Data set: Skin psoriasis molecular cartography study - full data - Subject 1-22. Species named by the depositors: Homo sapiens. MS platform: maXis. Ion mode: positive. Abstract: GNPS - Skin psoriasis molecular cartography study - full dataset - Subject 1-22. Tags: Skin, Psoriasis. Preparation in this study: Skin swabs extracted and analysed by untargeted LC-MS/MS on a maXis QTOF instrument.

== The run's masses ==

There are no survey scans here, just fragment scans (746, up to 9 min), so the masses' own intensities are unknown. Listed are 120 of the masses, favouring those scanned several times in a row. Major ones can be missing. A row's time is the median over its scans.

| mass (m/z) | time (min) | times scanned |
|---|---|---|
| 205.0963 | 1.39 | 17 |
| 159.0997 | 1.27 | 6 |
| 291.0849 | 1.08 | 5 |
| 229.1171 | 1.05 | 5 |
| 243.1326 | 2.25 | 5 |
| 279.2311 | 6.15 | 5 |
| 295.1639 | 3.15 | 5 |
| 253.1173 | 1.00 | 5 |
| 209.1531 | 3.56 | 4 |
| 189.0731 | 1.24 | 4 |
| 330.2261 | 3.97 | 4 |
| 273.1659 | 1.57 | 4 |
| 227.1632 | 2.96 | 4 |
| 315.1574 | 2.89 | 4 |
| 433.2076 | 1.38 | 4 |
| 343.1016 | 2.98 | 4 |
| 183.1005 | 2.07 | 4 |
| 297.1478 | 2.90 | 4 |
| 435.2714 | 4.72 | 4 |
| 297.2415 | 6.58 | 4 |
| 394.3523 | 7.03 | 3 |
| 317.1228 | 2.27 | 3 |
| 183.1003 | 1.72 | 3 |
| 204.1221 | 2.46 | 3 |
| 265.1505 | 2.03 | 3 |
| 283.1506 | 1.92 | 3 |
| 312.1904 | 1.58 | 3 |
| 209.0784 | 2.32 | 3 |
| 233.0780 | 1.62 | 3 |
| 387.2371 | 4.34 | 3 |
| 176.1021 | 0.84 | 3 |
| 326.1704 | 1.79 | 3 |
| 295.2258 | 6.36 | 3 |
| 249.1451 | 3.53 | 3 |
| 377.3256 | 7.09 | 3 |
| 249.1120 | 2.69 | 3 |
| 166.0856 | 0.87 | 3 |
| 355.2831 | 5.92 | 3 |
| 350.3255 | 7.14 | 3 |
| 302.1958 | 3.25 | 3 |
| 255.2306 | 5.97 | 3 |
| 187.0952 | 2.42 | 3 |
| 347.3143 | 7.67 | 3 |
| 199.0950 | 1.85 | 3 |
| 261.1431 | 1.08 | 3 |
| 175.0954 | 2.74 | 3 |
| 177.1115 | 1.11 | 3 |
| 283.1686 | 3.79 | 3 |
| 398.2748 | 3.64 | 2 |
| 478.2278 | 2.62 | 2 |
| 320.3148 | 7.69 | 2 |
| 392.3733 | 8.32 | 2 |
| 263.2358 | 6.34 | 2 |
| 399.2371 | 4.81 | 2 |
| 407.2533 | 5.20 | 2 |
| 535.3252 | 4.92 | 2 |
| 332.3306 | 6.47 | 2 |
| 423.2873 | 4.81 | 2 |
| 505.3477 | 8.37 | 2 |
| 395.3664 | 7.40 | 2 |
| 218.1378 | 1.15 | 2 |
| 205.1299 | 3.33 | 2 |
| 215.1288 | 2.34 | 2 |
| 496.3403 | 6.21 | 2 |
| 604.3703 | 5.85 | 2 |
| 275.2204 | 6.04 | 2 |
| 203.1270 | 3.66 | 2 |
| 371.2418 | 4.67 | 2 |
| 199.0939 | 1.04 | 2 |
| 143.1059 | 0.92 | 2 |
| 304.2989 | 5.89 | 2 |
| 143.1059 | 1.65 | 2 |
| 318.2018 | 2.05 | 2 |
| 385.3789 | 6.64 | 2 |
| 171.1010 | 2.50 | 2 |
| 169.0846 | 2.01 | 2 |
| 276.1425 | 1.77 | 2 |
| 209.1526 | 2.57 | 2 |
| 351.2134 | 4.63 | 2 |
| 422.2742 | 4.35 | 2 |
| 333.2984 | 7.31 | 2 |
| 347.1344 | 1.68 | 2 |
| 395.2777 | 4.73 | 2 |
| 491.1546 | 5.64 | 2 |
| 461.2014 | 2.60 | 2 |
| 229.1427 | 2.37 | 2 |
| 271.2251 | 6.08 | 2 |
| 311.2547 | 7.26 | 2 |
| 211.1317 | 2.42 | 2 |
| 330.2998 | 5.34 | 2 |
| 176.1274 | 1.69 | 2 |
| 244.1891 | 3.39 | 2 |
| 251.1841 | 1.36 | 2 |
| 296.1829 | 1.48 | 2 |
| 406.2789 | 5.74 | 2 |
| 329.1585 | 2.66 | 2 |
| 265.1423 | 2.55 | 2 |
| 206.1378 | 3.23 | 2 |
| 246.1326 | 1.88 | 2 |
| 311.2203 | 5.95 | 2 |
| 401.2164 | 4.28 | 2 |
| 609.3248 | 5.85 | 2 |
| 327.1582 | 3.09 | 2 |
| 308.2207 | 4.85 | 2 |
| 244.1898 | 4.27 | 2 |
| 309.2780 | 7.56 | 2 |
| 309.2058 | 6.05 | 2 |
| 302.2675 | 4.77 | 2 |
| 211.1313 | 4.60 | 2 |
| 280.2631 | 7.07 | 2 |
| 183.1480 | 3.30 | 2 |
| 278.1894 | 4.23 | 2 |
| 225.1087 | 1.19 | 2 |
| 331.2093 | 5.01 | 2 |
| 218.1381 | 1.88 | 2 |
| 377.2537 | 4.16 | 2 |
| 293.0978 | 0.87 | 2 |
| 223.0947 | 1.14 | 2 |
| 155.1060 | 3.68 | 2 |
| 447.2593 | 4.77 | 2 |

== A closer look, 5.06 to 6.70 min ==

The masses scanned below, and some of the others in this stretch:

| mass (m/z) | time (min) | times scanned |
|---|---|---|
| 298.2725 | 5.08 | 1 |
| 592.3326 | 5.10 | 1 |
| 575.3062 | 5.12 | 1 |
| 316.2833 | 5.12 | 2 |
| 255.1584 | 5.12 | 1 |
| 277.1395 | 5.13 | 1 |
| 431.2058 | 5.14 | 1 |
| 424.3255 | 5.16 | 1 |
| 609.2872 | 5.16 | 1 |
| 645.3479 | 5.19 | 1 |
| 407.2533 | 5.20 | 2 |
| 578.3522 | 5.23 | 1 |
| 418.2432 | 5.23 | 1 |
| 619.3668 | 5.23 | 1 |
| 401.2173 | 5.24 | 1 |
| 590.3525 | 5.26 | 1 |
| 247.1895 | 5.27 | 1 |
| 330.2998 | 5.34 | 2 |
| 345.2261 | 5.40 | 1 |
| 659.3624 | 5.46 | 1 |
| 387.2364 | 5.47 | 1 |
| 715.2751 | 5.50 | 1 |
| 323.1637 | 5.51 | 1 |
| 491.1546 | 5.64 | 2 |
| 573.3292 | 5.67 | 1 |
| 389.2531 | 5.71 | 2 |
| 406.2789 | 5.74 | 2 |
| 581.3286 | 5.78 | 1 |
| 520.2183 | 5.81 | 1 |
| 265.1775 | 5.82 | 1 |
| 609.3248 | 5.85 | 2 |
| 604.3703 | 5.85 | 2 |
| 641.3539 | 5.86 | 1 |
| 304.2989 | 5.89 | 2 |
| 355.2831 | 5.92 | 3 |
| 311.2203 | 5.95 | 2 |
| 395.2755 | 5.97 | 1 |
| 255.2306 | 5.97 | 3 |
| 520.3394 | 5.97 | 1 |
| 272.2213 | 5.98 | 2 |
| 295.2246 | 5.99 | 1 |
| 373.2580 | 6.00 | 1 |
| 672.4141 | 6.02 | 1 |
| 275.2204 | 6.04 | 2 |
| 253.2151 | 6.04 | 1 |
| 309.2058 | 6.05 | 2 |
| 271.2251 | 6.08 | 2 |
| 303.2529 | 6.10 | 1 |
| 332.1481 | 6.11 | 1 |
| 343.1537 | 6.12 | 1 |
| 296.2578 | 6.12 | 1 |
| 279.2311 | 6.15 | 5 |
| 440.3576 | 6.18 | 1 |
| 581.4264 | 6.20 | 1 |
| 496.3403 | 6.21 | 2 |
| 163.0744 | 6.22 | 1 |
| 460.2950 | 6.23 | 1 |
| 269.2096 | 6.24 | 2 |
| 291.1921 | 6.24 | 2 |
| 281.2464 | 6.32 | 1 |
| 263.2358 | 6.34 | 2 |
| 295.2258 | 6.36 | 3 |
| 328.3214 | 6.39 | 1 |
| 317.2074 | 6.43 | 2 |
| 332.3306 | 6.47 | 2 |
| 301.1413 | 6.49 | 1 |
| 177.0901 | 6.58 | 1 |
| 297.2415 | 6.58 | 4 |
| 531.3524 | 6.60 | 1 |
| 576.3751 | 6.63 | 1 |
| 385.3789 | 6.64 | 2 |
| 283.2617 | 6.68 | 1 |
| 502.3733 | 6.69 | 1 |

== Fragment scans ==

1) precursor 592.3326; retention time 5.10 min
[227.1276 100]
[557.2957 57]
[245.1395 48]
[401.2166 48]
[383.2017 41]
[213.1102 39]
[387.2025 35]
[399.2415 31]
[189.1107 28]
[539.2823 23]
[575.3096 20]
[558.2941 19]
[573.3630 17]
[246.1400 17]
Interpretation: Composition C28H50NO12+; not identified further.
Annotated peaks:
189.1107 C9H17O4+
213.1102 C11H17O4+
227.1276 C12H19O4+
245.1395 C15H19NO2+•
387.2025 C19H31O8+
401.2166 C20H33O8+
539.2823 C28H43O10+ (2 H2O + NH3 lost)
557.2957 C28H45O11+ (H2O + NH3 lost)

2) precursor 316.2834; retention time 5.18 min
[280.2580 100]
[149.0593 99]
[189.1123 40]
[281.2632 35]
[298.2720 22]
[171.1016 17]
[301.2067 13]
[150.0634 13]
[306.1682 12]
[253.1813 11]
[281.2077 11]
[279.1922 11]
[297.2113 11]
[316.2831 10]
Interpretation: Best ion formula, uncertain: C18H38NO3+. This scan alone may not settle the call.

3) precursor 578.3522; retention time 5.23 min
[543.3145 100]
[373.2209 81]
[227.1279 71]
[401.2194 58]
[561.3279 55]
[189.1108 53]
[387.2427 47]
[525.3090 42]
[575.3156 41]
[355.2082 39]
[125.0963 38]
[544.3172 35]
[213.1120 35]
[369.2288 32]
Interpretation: Composition C28H52NO11+; not identified further.
Annotated peaks:
125.0963 C8H13O+
189.1108 C9H17O4+
213.1120 C11H17O4+
227.1279 C12H19O4+
355.2082 C19H31O6+
373.2209 C19H33O7+
543.3145 C28H47O10+ (H2O + NH3 lost)
561.3279 C28H49O11+ (NH3 lost)

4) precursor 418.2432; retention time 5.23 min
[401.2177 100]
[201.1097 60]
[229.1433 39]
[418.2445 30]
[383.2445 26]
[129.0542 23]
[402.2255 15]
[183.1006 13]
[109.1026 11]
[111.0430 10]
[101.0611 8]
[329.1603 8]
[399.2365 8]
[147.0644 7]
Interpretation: Best ion formula, uncertain: C20H36NO8+.
Annotated peaks:
111.0430 C6H7O2+
129.0542 C6H9O3+
147.0644 C6H11O4+
183.1006 C10H15O3+
229.1433 C12H21O4+
401.2177 C20H33O8+ (NH3 lost)
402.2255 C20H34O8+•
418.2445 C20H36NO8+ (precursor)

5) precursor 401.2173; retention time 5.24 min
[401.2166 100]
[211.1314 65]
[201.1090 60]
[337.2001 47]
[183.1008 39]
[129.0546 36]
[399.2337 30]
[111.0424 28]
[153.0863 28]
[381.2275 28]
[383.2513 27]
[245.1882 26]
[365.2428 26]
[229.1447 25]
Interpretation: Best ion formula, uncertain: C20H33O8+.

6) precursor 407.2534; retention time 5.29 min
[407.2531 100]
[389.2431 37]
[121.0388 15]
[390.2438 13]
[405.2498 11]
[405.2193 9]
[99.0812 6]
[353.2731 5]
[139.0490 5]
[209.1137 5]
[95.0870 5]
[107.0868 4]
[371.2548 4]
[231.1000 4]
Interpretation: Best ion formula, uncertain: C22H35N2O5+.
Annotated peaks:
99.0812 C6H11O+
121.0388 C6H5N2O+
139.0490 C6H7N2O2+
209.1137 C7H17N2O5+
231.1000 C14H15O3+
389.2431 C22H33N2O4+ (H2O lost)
407.2531 C22H35N2O5+ (precursor)

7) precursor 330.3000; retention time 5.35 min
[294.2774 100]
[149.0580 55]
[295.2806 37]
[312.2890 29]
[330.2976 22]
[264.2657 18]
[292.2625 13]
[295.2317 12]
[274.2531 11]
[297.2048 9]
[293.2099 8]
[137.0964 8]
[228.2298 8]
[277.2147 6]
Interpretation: Composition C19H40NO3+; not identified further.
Annotated peaks:
137.0964 C9H13O+
228.2298 C14H30NO+
264.2657 C18H34N+
294.2774 C19H36NO+ (2 H2O lost)
312.2890 C19H38NO2+ (H2O lost)
330.2976 C19H40NO3+ (precursor)

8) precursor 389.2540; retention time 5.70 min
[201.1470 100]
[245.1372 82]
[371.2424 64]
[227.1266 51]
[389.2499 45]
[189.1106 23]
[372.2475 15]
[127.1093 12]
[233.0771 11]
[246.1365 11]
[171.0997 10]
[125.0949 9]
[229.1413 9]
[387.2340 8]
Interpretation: Best ion formula, uncertain: C20H37O7+.
Annotated peaks:
125.0949 C8H13O+
171.0997 C9H15O3+
189.1106 C9H17O4+
201.1470 C11H21O3+
227.1266 C12H19O4+
229.1413 C12H21O4+
245.1372 C12H21O5+
371.2424 C20H35O6+ (H2O lost)
389.2499 C20H37O7+ (precursor)

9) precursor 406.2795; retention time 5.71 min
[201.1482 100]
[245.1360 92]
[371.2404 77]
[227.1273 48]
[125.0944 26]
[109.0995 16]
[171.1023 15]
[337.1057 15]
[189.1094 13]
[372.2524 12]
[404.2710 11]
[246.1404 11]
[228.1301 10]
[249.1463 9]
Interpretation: Composition C20H40NO7+; not identified further. This ion alone may not settle the call.
Annotated peaks:
125.0944 C8H13O+
171.1023 C12H13N+•
201.1482 C11H21O3+
245.1360 C12H21O5+
371.2404 C20H35O6+ (H2O + NH3 lost)

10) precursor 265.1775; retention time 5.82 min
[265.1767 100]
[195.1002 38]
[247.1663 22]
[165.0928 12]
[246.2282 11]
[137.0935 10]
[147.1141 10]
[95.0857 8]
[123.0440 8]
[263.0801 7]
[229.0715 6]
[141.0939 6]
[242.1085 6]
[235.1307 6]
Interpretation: Losses from the precursor: H2O to 247.1663. Small ions: 95.0857 C7H11+.

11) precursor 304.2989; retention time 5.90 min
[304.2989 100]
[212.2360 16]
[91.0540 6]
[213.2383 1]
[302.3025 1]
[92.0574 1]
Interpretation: Benzododecinium, CCCCCCCCCCCC[N+](C)(C)Cc1ccccc1 or a close isomer (C21H38N, [M]+). Likely class: Benzene and substituted derivatives.
Annotated peaks:
91.0540 C7H7+
212.2360 C14H30N+ (C7H8 lost)
304.2989 C21H38N+ (precursor)

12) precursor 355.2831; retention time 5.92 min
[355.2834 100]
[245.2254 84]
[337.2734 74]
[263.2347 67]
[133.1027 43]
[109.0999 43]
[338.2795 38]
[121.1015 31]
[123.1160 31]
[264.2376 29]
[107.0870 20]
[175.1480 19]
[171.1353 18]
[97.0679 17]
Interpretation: [M+H]+ of C21H38O4. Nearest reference: MG 18:2; the fit is partial. (monoacylglycerol).
Annotated peaks:
109.0999 C8H13+
121.1015 C9H13+
123.1160 C9H15+
175.1480 C13H19+
245.2254 C18H29+
263.2347 C18H31O+ (C3H8O3 lost)
337.2734 C21H37O3+ (H2O lost)
355.2834 C21H39O4+ (precursor)

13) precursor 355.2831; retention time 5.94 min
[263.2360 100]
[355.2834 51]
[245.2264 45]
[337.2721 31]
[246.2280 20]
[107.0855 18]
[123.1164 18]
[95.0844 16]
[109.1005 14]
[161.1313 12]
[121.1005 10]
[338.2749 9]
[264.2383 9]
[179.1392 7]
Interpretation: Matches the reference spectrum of MG 18:2: C21H38O4, ion [M+H]+. Double-bond position and branching are not determined.
Annotated peaks:
95.0844 C7H11+
107.0855 C8H11+
109.1005 C8H13+
121.1005 C9H13+
123.1164 C9H15+
161.1313 C12H17+
245.2264 C18H29+
263.2360 C18H31O+ (C3H8O3 lost)
337.2721 C21H37O3+ (H2O lost)
355.2834 C21H39O4+ (precursor)

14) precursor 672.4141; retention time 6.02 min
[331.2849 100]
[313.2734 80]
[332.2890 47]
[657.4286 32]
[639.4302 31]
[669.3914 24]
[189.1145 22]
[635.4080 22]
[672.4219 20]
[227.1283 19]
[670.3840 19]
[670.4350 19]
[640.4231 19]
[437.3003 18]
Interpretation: Best ion formula, uncertain: C31H62NO14+.

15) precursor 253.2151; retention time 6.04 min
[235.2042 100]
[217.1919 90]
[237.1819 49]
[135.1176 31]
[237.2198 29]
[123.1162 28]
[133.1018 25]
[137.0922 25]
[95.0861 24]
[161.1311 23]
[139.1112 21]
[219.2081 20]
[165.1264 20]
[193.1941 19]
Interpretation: Composition C16H29O2+; not identified further.

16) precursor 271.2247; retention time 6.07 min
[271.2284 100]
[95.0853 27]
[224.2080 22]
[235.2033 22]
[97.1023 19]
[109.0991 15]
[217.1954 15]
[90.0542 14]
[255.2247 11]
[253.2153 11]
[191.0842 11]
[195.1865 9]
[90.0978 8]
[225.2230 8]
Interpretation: Losses from the precursor: 2 H2O to 235.2033. Small ions: 95.0853 C7H11+.

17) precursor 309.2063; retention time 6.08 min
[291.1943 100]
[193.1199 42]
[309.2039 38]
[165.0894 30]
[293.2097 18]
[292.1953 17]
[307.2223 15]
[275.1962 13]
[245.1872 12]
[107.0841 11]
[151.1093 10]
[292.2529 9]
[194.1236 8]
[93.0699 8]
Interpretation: Composition C18H29O4+; not identified further.
Annotated peaks:
93.0699 C7H9+
107.0841 C8H11+
165.0894 C10H13O2+
245.1872 C17H25O+ (CH2O2 + H2O lost)
291.1943 C18H27O3+ (H2O lost)
309.2039 C18H29O4+ (precursor)

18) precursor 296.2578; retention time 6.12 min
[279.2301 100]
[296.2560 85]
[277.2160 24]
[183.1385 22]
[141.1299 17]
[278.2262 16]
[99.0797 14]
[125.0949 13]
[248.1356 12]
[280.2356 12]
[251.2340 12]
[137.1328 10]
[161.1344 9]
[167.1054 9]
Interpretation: Composition C18H34NO2+; not identified further.
Annotated peaks:
99.0797 C6H11O+
125.0949 C8H13O+
137.1328 C10H17+
167.1054 C10H15O2+
183.1385 C11H19O2+
251.2340 C17H31O+ (CH3NO lost)
279.2301 C18H31O2+ (NH3 lost)
296.2560 C18H34NO2+ (precursor)

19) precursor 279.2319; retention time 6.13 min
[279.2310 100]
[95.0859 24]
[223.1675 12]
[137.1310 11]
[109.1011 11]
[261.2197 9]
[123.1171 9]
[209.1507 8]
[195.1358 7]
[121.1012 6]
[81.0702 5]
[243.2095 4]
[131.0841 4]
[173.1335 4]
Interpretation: Composition C18H31O2+; not identified further.
Annotated peaks:
81.0702 C6H9+
95.0859 C7H11+
109.1011 C8H13+
121.1012 C9H13+
123.1171 C9H15+
131.0841 C10H11+
137.1310 C10H17+
195.1358 C12H19O2+ (C6H12 lost)
223.1675 C14H23O2+ (C4H8 lost)
243.2095 C18H27+ (2 H2O lost)
261.2197 C18H29O+ (H2O lost)
279.2310 C18H31O2+ (precursor)

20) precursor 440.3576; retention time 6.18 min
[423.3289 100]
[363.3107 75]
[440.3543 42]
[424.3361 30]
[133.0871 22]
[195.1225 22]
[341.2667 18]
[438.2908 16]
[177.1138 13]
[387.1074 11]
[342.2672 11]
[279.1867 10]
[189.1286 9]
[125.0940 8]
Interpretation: Losses from the precursor: NH3 to 423.3289.

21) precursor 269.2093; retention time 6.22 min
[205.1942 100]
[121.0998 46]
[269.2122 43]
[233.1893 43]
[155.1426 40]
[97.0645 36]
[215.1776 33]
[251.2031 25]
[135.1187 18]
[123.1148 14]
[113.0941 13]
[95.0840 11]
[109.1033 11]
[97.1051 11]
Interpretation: Composition C16H29O3+; not identified further.
Annotated peaks:
95.0840 C7H11+
97.0645 C6H9O+
121.0998 C9H13+
155.1426 C10H19O+
205.1942 C15H25+ (CH2O2 + H2O lost)
215.1776 C16H23+ (3 H2O lost)
233.1893 C16H25O+ (2 H2O lost)
269.2122 C16H29O3+ (precursor)

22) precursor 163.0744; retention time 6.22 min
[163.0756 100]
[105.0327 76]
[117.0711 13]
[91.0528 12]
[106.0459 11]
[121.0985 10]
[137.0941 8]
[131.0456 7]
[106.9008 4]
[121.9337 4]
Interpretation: Likely formula C10H10O2 ([M+H]+, ion C10H11O2+).
Annotated peaks:
91.0528 C7H7+ (C3H4O2 lost)
105.0327 C7H5O+ (C3H6O lost)
163.0756 C10H11O2+ (precursor)
Structure candidates for C10H10O2 [M+H]+, most likely first:
Benzoylacetone, CC(=O)CC(=O)c1ccccc1 (0.44)
Allyl benzoate, C=CCOC(=O)c1ccccc1 (0.15)
4-methyl-3-phenyloxetan-2-one, CC1OC(=O)C1c1ccccc1 (0.08)
none of these (0.33)

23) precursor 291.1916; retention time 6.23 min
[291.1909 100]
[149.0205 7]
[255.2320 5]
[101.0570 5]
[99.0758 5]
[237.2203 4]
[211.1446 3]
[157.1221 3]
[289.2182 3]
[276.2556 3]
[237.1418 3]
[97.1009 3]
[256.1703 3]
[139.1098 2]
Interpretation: Best ion formula, uncertain: C16H28NaO3+. This ion alone may not settle the call.

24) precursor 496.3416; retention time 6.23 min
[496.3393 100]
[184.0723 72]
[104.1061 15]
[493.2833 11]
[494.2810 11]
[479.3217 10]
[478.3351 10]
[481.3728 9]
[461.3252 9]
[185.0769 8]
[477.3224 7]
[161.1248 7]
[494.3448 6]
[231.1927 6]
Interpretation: Level 3: LPC 16:0 | C24H50NO7P | [M+H]+.
Annotated peaks:
104.1061 C5H14NO+
184.0723 C5H15NO4P+
231.1927 C13H27O3+
496.3393 C24H51NO7P+ (precursor)

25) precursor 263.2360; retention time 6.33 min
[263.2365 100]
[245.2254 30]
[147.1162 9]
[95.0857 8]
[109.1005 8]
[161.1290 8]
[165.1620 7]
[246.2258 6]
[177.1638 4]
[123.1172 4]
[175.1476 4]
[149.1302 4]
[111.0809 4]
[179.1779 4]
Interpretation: Best ion formula, uncertain: C18H31O+.
Annotated peaks:
95.0857 C7H11+
109.1005 C8H13+
111.0809 C7H11O+
123.1172 C9H15+
147.1162 C11H15+
165.1620 C12H21+ (C6H10O lost)
175.1476 C13H19+ (C5H12O lost)
177.1638 C13H21+ (C5H10O lost)
179.1779 C13H23+ (C5H8O lost)
245.2254 C18H29+ (H2O lost)
263.2365 C18H31O+ (precursor)

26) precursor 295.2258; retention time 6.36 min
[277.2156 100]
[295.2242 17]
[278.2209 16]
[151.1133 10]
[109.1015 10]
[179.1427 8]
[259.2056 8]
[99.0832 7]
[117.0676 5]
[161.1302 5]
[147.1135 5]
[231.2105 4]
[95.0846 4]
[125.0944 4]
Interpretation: Composition C18H31O3+; not identified further.
Annotated peaks:
95.0846 C7H11+
109.1015 C8H13+
125.0944 C8H13O+
179.1427 C12H19O+
231.2105 C17H27+ (CH2O2 + H2O lost)
259.2056 C18H27O+ (2 H2O lost)
277.2156 C18H29O2+ (H2O lost)
295.2242 C18H31O3+ (precursor)

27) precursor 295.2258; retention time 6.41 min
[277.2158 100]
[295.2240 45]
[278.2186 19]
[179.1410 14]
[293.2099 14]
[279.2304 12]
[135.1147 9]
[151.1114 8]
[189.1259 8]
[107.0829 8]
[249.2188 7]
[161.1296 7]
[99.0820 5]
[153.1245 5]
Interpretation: Likely formula C18H30O3 ([M+H]+, ion C18H31O3+). Likely class: Fatty Acyls.
Annotated peaks:
151.1114 C10H15O+
179.1410 C12H19O+
249.2188 C17H29O+ (CH2O2 lost)
277.2158 C18H29O2+ (H2O lost)
295.2240 C18H31O3+ (precursor)

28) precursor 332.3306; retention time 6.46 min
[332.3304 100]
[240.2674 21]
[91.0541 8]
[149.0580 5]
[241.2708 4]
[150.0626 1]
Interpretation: Composition C23H42N+; not identified further. Likely class: Benzene and substituted derivatives.
Annotated peaks:
91.0541 C7H7+
240.2674 C16H34N+ (C7H8 lost)
332.3304 C23H42N+ (precursor)

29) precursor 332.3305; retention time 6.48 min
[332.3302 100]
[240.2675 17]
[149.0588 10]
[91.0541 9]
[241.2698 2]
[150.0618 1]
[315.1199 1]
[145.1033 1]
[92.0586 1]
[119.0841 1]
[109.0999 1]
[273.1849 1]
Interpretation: Composition C23H42N+; not identified further. Likely class: Benzene and substituted derivatives.
Annotated peaks:
91.0541 C7H7+
240.2675 C16H34N+ (C7H8 lost)
332.3302 C23H42N+ (precursor)

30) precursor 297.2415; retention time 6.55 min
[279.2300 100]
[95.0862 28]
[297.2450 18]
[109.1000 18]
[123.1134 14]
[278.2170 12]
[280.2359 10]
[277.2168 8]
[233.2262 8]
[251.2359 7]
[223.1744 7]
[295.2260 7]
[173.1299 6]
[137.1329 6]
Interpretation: Composition C18H33O3+; not identified further.
Annotated peaks:
95.0862 C7H11+
109.1000 C8H13+
137.1329 C10H17+
233.2262 C17H29+ (CH2O2 + H2O lost)
251.2359 C17H31O+ (CH2O2 lost)
279.2300 C18H31O2+ (H2O lost)

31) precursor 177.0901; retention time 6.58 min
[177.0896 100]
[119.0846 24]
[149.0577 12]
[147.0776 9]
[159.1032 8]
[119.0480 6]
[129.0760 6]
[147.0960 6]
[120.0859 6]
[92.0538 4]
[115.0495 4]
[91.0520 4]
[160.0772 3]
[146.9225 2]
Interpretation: Composition C11H13O2+; not identified further. This scan alone may not settle the call.

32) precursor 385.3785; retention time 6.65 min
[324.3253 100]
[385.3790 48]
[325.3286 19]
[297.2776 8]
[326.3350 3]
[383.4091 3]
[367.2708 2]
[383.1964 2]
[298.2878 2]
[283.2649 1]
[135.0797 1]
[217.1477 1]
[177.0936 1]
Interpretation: Likely formula C23H48N2O2 ([M+H]+, ion C23H49N2O2+).
Annotated peaks:
297.2776 C19H37O2+ (C4H12N2 lost)
324.3253 C21H42NO+ (C2H7NO lost)
385.3790 C23H49N2O2+ (precursor)
Structure candidates for C23H48N2O2 [M+H]+, most likely first:
N,N-dimethyl-3-(octadecanoylamino)propan-1-amine oxide, CCCCCCCCCCCCCCCCCC(=O)NCCC[N+](C)(C)[O-] (0.21)
none of these (0.79)

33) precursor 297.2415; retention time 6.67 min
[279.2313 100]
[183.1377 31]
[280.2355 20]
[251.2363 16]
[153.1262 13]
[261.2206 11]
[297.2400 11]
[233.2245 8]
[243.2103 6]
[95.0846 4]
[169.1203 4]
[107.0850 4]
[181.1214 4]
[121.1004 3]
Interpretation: Likely formula C18H32O3 ([M+H]+, ion C18H33O3+).
Annotated peaks:
95.0846 C7H11+
153.1262 C10H17O+
169.1203 C10H17O2+
183.1377 C11H19O2+
233.2245 C17H29+ (CH2O2 + H2O lost)
243.2103 C18H27+ (3 H2O lost)
251.2363 C17H31O+ (CH2O2 lost)
261.2206 C18H29O+ (2 H2O lost)
279.2313 C18H31O2+ (H2O lost)
297.2400 C18H33O3+ (precursor)

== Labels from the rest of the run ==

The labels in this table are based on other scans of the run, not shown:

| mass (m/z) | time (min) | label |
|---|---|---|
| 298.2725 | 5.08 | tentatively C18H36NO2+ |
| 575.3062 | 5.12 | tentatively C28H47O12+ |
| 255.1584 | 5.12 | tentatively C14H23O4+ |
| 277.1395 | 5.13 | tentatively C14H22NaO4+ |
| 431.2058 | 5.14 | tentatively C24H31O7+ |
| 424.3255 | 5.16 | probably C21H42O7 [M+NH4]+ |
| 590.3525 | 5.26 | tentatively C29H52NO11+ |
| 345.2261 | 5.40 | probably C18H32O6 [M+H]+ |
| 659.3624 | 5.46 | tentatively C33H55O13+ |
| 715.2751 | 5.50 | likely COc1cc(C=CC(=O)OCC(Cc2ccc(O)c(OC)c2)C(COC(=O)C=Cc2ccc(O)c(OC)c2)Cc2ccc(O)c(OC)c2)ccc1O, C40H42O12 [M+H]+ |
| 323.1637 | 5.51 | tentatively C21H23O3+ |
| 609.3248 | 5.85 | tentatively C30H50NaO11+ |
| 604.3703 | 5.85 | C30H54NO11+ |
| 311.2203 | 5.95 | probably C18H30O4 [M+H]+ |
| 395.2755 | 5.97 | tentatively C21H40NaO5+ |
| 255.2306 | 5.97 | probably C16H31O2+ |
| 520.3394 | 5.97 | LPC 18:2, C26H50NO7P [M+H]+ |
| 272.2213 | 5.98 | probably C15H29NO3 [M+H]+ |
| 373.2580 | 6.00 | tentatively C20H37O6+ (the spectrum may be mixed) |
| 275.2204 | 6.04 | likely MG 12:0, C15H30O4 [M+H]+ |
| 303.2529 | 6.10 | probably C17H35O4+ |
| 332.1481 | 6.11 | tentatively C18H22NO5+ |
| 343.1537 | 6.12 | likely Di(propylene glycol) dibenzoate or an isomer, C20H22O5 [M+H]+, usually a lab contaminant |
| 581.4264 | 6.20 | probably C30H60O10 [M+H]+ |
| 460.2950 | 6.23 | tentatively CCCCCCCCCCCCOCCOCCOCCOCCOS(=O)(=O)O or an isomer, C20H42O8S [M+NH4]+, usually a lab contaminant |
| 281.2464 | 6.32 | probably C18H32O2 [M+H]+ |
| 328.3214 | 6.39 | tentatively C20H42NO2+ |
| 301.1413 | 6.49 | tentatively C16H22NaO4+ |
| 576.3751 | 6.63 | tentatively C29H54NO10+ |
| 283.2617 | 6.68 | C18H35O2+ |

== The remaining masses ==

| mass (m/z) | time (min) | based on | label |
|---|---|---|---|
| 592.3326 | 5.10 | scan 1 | C28H50NO12+ |
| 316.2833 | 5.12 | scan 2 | tentatively C18H38NO3+ |
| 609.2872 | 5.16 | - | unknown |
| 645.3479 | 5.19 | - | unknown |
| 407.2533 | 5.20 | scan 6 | tentatively C22H35N2O5+ |
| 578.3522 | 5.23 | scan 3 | C28H52NO11+ |
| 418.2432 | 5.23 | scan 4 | tentatively C20H36NO8+ |
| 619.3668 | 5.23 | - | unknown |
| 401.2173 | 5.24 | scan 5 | tentatively C20H33O8+ |
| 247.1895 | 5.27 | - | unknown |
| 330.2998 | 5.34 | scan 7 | C19H40NO3+ |
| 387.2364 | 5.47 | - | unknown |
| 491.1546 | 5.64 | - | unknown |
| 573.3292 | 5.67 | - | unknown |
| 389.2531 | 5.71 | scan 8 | tentatively C20H37O7+ |
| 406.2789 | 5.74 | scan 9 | probably C20H40NO7+ |
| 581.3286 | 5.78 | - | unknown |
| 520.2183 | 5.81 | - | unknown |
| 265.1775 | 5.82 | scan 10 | unknown |
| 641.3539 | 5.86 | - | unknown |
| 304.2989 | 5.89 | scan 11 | Benzododecinium or an isomer, C21H38N [M]+, usually a lab contaminant |
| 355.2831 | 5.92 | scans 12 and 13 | putatively MG 18:2, C21H38O4 [M+H]+ |
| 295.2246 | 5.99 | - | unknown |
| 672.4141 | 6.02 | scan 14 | tentatively C31H62NO14+ |
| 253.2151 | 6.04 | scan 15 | probably C16H29O2+ |
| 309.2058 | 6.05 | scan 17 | C18H29O4+ |
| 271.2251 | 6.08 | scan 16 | unknown |
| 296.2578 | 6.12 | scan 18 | C18H34NO2+ |
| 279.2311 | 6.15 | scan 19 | C18H31O2+ |
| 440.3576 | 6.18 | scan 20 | unknown |
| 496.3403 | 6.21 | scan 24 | LPC 16:0, C24H50NO7P [M+H]+ |
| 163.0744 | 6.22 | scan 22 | probably C10H10O2 [M+H]+ |
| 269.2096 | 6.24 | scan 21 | C16H29O3+ |
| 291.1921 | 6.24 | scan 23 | tentatively C16H28NaO3+ |
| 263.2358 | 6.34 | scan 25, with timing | probably [M+H-H2O]+ of the molecule that gives 281.2464 (C18H32O2) |
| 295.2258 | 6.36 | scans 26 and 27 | probably C18H30O3 [M+H]+ |
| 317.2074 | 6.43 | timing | probably [M+Na]+ of the molecule that gives 295.2258 (C18H30O3) |
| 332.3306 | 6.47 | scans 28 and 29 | C23H42N+ |
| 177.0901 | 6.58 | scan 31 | probably C11H13O2+ |
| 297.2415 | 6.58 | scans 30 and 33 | probably C18H32O3 [M+H]+ |
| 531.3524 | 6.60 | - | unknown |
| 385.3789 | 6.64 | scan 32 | probably C23H48N2O2 [M+H]+ |
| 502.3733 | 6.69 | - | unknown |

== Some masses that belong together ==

- At 6.32 min, 2 masses probably come from one molecule, C18H32O2: 281.2464 [M+H]+ and 263.2358 [M+H-H2O]+.
- At 6.36 min, 2 masses probably come from one molecule, C18H30O3: 295.2258 [M+H]+ and 317.2074 [M+Na]+.